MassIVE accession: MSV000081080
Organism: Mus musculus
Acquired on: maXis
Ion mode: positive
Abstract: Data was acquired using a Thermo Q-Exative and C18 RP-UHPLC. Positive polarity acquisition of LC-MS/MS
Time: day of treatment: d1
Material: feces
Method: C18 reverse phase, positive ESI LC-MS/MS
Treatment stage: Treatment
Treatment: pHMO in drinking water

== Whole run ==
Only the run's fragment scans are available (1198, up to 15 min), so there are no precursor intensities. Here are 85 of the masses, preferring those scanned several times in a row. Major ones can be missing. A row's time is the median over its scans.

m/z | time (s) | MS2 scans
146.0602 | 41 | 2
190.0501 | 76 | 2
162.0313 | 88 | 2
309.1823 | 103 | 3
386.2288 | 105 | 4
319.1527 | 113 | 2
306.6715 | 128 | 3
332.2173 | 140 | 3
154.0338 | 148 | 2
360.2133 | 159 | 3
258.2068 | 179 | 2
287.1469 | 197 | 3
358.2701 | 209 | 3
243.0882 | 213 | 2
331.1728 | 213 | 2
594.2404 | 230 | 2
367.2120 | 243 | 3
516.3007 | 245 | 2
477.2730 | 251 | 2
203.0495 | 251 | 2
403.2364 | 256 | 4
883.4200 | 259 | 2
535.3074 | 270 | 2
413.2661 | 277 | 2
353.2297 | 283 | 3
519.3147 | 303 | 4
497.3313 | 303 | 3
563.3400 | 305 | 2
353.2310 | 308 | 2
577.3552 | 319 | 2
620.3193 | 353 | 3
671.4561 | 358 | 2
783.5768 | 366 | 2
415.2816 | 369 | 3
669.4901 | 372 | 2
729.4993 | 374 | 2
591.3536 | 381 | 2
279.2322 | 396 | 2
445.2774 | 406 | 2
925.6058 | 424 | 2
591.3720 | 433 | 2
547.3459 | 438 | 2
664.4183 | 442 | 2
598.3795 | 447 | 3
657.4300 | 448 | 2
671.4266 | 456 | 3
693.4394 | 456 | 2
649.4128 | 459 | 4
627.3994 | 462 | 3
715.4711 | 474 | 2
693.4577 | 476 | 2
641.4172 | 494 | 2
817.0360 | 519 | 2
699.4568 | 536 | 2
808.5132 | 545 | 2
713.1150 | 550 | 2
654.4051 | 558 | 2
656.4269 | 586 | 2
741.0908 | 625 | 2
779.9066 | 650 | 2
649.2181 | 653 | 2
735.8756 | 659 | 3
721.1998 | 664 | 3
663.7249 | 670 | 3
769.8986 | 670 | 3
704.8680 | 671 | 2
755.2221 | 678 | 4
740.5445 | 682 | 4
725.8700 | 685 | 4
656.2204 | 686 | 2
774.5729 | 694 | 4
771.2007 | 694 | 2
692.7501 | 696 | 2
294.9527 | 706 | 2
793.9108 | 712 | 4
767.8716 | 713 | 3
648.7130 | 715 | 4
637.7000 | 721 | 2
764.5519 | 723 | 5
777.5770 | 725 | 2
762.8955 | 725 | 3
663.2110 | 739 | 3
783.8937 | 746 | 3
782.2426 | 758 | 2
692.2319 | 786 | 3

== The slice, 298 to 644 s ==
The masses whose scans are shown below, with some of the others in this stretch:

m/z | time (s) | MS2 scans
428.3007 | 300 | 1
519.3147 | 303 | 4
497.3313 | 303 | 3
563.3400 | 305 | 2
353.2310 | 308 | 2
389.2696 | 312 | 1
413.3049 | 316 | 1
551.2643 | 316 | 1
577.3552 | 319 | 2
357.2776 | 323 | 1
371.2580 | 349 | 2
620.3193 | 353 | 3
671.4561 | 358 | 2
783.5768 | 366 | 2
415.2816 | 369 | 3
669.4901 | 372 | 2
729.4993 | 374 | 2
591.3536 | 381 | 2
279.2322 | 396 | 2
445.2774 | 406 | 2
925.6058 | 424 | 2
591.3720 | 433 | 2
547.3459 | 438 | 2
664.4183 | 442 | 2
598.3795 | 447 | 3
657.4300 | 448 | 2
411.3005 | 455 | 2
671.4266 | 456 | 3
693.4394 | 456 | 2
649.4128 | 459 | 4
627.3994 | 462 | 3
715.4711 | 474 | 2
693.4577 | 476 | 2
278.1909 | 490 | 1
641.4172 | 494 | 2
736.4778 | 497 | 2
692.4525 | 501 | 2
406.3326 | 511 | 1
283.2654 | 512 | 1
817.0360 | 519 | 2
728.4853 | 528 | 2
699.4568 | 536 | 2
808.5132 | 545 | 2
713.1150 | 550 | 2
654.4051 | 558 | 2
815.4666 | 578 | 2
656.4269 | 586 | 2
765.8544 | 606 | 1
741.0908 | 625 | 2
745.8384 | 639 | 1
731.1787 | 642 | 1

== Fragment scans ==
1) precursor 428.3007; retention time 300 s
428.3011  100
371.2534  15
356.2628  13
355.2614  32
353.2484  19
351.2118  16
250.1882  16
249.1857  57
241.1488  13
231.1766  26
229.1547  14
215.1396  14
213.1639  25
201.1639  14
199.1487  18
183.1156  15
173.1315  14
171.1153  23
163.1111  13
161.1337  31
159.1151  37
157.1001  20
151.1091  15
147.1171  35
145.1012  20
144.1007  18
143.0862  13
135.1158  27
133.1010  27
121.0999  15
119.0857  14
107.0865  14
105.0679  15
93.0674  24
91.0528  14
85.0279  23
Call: A weak lead: CAR 16:2;O2, C23H41NO6, [M+H]+.
Peak assignments: 85.0279 = C4H5O2+; 107.0865 = C8H11+; 119.0857 = C9H11+; 121.0999 = C9H13+; 133.1010 = C10H13+; 135.1158 = C10H15+; 143.0862 = C11H11+; 144.1007 = C7H14NO2+; 145.1012 = C11H13+; 147.1171 = C11H15+; 157.1001 = C12H13+; 161.1337 = C12H17+; 163.1111 = C11H15O+; 173.1315 = C13H17+; 183.1156 = C14H15+; 199.1487 = C15H19+; 201.1639 = C15H21+; 213.1639 = C16H21+; 249.1857 = C16H25O2+; 428.3011 = precursor

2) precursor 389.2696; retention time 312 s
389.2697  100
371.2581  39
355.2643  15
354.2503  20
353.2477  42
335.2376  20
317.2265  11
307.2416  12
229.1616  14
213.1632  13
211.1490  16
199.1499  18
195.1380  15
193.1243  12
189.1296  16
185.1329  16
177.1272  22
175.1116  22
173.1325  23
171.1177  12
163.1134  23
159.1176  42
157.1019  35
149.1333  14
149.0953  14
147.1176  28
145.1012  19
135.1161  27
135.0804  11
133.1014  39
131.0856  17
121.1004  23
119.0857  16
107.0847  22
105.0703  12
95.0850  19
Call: Level 2: C24H36O4 | [M+H]+ | CC(CCC(=O)O)C1CCC2C3CC(=O)C4CC(=O)CCC4(C)C3CCC12C.
Peak assignments: 95.0850 = C7H11+; 105.0703 = C8H9+; 107.0847 = C8H11+; 119.0857 = C9H11+; 121.1004 = C9H13+; 131.0856 = C10H11+; 133.1014 = C10H13+; 135.1161 = C10H15+; 145.1012 = C11H13+; 147.1176 = C11H15+; 149.0953 = C10H13O+; 149.1333 = C11H17+; 157.1019 = C12H13+; 159.1176 = C12H15+; 171.1177 = C13H15+; 173.1325 = C13H17+; 175.1116 = C12H15O+; 177.1272 = C12H17O+; 185.1329 = C14H17+; 195.1380 = C12H19O2+; 211.1490 = C16H19+; 213.1632 = C16H21+; 335.2376 = C24H31O+; 353.2477 = C24H33O2+; 371.2581 = C24H35O3+; 389.2697 = precursor

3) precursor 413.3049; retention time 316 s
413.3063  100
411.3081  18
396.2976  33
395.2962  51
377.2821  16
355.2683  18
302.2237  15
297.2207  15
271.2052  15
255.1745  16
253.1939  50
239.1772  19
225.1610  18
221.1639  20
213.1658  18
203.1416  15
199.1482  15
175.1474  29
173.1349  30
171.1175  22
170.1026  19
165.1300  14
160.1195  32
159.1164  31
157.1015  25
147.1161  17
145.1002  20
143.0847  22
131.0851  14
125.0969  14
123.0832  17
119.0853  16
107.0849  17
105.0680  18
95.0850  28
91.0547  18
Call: Composition C27H41O3+; not identified further.
Peak assignments: 91.0547 = C7H7+; 95.0850 = C7H11+; 107.0849 = C8H11+; 119.0853 = C9H11+; 125.0969 = C8H13O+; 131.0851 = C10H11+; 143.0847 = C11H11+; 145.1002 = C11H13+; 147.1161 = C11H15+; 157.1015 = C12H13+; 159.1164 = C12H15+; 171.1175 = C13H15+; 175.1474 = C13H19+; 199.1482 = C15H19+; 203.1416 = C14H19O+; 253.1939 = C19H25+; 255.1745 = C18H23O+; 271.2052 = C19H27O+; 297.2207 = C21H29O+; 377.2821 = C27H37O+; 395.2962 = C27H39O2+; 413.3063 = precursor
Possible structures for C27H40O3 [M+H]+ (probability): 12% Calcipotriol, C=C1C(=CC=C2CCCC3(C)C2CCC3C(C)C=CC(O)C2CC2)CC(O)CC1O; 88% other

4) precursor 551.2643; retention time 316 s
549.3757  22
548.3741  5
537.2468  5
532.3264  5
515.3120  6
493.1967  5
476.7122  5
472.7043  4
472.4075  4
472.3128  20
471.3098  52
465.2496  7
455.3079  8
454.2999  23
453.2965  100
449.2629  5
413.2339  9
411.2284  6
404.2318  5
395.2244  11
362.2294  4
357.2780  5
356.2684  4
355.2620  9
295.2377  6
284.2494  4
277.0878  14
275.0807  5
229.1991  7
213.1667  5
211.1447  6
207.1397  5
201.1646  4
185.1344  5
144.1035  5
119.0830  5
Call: Best ion formula, uncertain: C27H44NaO8S+. Likely class: Steroids and steroid derivatives.
Peak assignments: 185.1344 = C11H21S+; 201.1646 = C15H21+; 213.1667 = C13H25S+; 229.1991 = C14H29S+; 275.0807 = C8H19O8S+; 453.2965 = C27H42NaO4+; 471.3098 = C27H44NaO5+; 537.2468 = C26H42NaO8S+

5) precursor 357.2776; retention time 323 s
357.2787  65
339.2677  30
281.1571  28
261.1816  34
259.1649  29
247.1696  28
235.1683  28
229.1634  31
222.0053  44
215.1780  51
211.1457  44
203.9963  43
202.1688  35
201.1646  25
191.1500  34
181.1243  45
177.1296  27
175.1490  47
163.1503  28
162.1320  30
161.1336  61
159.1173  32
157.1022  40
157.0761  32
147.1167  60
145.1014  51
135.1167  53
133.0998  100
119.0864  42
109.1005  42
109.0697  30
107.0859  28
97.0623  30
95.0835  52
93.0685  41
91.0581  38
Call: Composition C24H37O2+; not identified further.

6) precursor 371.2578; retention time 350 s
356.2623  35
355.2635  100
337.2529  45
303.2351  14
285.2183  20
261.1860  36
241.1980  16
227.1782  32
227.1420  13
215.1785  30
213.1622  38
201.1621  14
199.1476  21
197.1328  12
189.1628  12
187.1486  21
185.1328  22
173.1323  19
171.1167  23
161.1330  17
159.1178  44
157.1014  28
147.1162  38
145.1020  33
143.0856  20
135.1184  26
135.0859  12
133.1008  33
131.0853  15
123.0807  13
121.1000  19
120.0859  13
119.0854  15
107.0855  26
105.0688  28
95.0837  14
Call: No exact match. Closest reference: a known compound, CC(C=CC(=O)O)C1CCC2C3C(O)CC4CC(O)CCC4(C)C3CCC12C ([M+H-H2O]+ 373.2737), shifted by -2.0157 (-H2). Ion formula C24H35O3+. The link is tentative.
Peak assignments: 105.0688 = C8H9+; 107.0855 = C8H11+; 119.0854 = C9H11+; 121.1000 = C9H13+; 131.0853 = C10H11+; 133.1008 = C10H13+; 143.0856 = C11H11+; 145.1020 = C11H13+; 147.1162 = C11H15+; 157.1014 = C12H13+; 159.1178 = C12H15+; 161.1330 = C12H17+; 171.1167 = C13H15+; 173.1323 = C13H17+; 185.1328 = C14H17+; 187.1486 = C14H19+; 197.1328 = C15H17+; 199.1476 = C15H19+; 213.1622 = C16H21+; 215.1785 = C16H23+; 227.1420 = C16H19O+; 227.1782 = C17H23+; 261.1860 = C17H25O2+

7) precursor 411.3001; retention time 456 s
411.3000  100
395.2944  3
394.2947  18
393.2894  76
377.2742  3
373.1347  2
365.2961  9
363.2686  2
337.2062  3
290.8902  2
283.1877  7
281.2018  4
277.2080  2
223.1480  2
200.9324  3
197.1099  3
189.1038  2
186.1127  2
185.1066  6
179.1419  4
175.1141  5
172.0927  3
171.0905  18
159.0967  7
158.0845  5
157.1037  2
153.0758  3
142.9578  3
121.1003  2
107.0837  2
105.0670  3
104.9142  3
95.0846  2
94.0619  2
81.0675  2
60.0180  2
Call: C26H39N2O2+; most likely C26H38N2O2 as [M+H]+. No structure assigned.
Peak assignments: 105.0670 = C3H9N2O2+; 171.0905 = C11H11N2+; 179.1419 = C12H19O+; 185.1066 = C12H13N2+; 281.2018 = C19H25N2+; 365.2961 = C25H37N2+; 393.2894 = C26H37N2O+; 411.3000 = precursor

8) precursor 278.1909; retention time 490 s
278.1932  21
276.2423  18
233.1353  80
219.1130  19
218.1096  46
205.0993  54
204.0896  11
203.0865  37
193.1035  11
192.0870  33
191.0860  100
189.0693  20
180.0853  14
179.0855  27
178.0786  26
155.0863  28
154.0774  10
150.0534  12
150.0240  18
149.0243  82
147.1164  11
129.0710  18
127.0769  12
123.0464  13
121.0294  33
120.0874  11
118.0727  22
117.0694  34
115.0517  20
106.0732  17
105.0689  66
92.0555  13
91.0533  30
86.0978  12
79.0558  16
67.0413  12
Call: Composition C20H24N+; not identified further. Much of the strong signal is not assigned to this ion.

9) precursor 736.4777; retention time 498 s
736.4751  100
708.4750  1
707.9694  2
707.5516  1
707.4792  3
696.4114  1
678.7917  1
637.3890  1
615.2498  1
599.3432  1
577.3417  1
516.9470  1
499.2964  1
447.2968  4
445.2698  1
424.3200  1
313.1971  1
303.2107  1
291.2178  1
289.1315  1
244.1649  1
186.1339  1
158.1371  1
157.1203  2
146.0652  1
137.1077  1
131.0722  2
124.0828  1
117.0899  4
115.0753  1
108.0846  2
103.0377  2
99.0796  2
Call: Fragments with one fitting formula: 137.1077 C8H13N2+, 103.0377 C4H7O3+.

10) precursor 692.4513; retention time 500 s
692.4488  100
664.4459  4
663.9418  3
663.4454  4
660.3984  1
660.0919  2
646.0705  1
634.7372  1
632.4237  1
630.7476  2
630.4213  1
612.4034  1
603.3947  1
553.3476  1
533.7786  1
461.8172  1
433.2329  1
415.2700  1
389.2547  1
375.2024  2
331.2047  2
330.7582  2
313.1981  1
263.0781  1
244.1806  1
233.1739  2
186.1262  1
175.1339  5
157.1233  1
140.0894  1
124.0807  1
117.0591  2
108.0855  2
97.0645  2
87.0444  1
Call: Fragments with one fitting formula: 157.1233 C9H17O2+, 87.0444 C4H7O2+.

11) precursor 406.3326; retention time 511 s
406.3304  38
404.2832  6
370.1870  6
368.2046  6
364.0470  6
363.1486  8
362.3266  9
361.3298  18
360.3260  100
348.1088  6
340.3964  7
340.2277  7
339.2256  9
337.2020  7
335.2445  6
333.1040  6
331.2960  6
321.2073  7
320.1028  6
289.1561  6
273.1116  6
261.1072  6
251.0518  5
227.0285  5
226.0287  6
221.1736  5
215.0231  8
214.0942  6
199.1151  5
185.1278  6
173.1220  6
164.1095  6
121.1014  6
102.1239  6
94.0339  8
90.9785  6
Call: Best ion formula, uncertain: C25H44NO3+.
Peak assignments: 121.1014 = C9H13+; 360.3260 = C24H42NO+; 406.3304 = precursor

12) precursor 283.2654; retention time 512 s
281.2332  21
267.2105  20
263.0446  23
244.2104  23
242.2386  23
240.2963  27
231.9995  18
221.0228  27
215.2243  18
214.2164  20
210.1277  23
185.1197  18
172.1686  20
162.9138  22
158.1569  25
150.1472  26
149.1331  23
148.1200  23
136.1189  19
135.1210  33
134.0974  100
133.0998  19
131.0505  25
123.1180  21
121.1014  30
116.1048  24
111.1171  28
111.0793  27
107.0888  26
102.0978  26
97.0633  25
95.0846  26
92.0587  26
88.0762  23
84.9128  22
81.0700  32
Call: Composition C18H35O2+; not identified further. A better scan would help confirm this. Much of the strong signal is not assigned to this ion.

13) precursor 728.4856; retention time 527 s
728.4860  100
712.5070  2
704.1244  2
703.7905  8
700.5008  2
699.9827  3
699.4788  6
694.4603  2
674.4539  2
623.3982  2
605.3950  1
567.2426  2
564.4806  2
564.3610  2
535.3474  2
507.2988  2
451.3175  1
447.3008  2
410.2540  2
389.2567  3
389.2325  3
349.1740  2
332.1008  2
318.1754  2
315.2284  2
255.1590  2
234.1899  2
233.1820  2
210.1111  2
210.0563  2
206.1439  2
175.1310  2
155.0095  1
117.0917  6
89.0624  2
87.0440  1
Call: Neutral losses: 3 H2O to 674.4539. Fragments with one fitting formula: 117.0917 C6H13O2+, 87.0440 C4H7O2+.

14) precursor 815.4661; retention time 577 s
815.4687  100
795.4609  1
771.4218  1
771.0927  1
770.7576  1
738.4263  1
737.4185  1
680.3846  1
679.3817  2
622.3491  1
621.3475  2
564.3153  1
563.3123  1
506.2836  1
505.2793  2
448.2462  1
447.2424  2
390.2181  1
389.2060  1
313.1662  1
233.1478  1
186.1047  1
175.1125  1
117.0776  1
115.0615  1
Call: Neutral losses: HF to 795.4609, C6H6 to 737.4185.

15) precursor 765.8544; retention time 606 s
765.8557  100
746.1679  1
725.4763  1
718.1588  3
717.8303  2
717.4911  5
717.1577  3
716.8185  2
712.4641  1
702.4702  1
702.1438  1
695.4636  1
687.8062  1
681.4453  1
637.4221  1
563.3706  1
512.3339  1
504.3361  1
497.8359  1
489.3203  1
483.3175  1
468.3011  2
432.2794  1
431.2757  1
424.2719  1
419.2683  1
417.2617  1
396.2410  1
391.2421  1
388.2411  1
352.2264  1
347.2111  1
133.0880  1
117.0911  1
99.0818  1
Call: Neutral losses: C6H6 to 687.8062. Fragments with one fitting formula: 99.0818 C6H11O+.

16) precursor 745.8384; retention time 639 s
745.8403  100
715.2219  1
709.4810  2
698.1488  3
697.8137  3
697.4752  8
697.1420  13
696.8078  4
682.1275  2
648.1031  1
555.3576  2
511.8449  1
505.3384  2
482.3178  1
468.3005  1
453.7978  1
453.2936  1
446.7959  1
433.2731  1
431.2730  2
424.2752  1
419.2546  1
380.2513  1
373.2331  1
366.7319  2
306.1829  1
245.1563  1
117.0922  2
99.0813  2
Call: Fragments with one fitting formula: 117.0922 C6H13O2+, 99.0813 C6H11O+.

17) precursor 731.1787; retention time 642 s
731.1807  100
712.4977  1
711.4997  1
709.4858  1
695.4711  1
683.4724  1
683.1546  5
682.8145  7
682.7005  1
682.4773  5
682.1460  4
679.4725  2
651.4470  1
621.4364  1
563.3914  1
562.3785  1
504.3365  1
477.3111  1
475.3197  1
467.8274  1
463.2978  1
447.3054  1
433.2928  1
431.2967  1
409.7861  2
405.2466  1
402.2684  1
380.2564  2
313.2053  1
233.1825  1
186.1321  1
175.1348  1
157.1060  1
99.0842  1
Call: Best ion formula, uncertain: C32H36NaO18+. A better scan would help confirm this.

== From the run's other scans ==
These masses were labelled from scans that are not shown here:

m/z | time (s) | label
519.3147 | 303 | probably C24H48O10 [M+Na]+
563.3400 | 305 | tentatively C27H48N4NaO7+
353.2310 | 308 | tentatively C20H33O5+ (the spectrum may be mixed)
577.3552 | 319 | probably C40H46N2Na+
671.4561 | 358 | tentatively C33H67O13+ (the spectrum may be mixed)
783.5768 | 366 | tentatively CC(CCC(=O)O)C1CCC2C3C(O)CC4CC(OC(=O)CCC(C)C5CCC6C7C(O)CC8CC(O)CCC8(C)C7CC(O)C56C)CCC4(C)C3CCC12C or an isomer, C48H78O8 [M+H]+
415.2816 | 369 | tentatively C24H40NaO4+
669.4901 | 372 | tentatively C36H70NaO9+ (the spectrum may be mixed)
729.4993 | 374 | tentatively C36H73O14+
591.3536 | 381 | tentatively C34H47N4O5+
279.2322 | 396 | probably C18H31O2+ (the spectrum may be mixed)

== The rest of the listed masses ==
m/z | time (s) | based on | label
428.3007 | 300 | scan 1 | tentatively CAR 16:2;O2, C23H41NO6 [M+H]+
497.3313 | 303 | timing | probably [M+H]+ of the molecule that gives 519.3147 (C24H48O10)
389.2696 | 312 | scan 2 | putatively CC(CCC(=O)O)C1CCC2C3CC(=O)C4CC(=O)CCC4(C)C3CCC12C, C24H36O4 [M+H]+
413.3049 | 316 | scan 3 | C27H41O3+
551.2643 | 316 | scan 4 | tentatively C27H44NaO8S+
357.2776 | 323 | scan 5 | probably C24H37O2+
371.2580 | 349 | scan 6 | C24H35O3+
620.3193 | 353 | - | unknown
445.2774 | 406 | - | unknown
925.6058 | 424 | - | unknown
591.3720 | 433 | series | probably an ethoxylated polymer, one of a series with steps of C2H4O
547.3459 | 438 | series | probably an ethoxylated polymer, one of a series with steps of C2H4O
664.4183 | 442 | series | probably an ethoxylated polymer, one of a series with steps of C2H4O
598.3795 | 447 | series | probably an ethoxylated polymer, one of a series with steps of C2H4O
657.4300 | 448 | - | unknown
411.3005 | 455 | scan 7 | probably C26H38N2O2 [M+H]+
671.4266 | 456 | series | probably an ethoxylated polymer, one of a series with steps of C2H4O
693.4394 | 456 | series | probably an ethoxylated polymer, one of a series with steps of C2H4O
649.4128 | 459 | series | probably an ethoxylated polymer, one of a series with steps of C2H4O
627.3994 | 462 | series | probably an ethoxylated polymer, one of a series with steps of C2H4O
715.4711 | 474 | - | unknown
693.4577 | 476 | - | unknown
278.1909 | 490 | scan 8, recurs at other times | probably C20H24N+ (the spectrum may be mixed) (perhaps background, or a peak's tail)
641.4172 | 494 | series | probably an ethoxylated polymer, one of a series with steps of C2H4O
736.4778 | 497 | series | probably an ethoxylated polymer, one of a series with steps of C2H4O
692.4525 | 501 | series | probably an ethoxylated polymer, one of a series with steps of C2H4O
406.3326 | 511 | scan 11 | tentatively C25H44NO3+
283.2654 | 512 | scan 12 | probably C18H35O2+ (the spectrum may be mixed)
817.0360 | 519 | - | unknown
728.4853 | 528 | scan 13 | unknown
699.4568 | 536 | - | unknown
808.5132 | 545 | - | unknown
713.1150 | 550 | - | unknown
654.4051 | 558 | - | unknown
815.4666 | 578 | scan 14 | unknown
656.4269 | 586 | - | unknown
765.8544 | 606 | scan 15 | unknown
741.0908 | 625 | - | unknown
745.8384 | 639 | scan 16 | unknown
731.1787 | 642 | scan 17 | tentatively C32H36NaO18+

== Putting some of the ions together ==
- At 303 s, 2 masses probably come from one molecule, C24H48O10: 519.3147 [M+Na]+ and 497.3313 [M+H]+.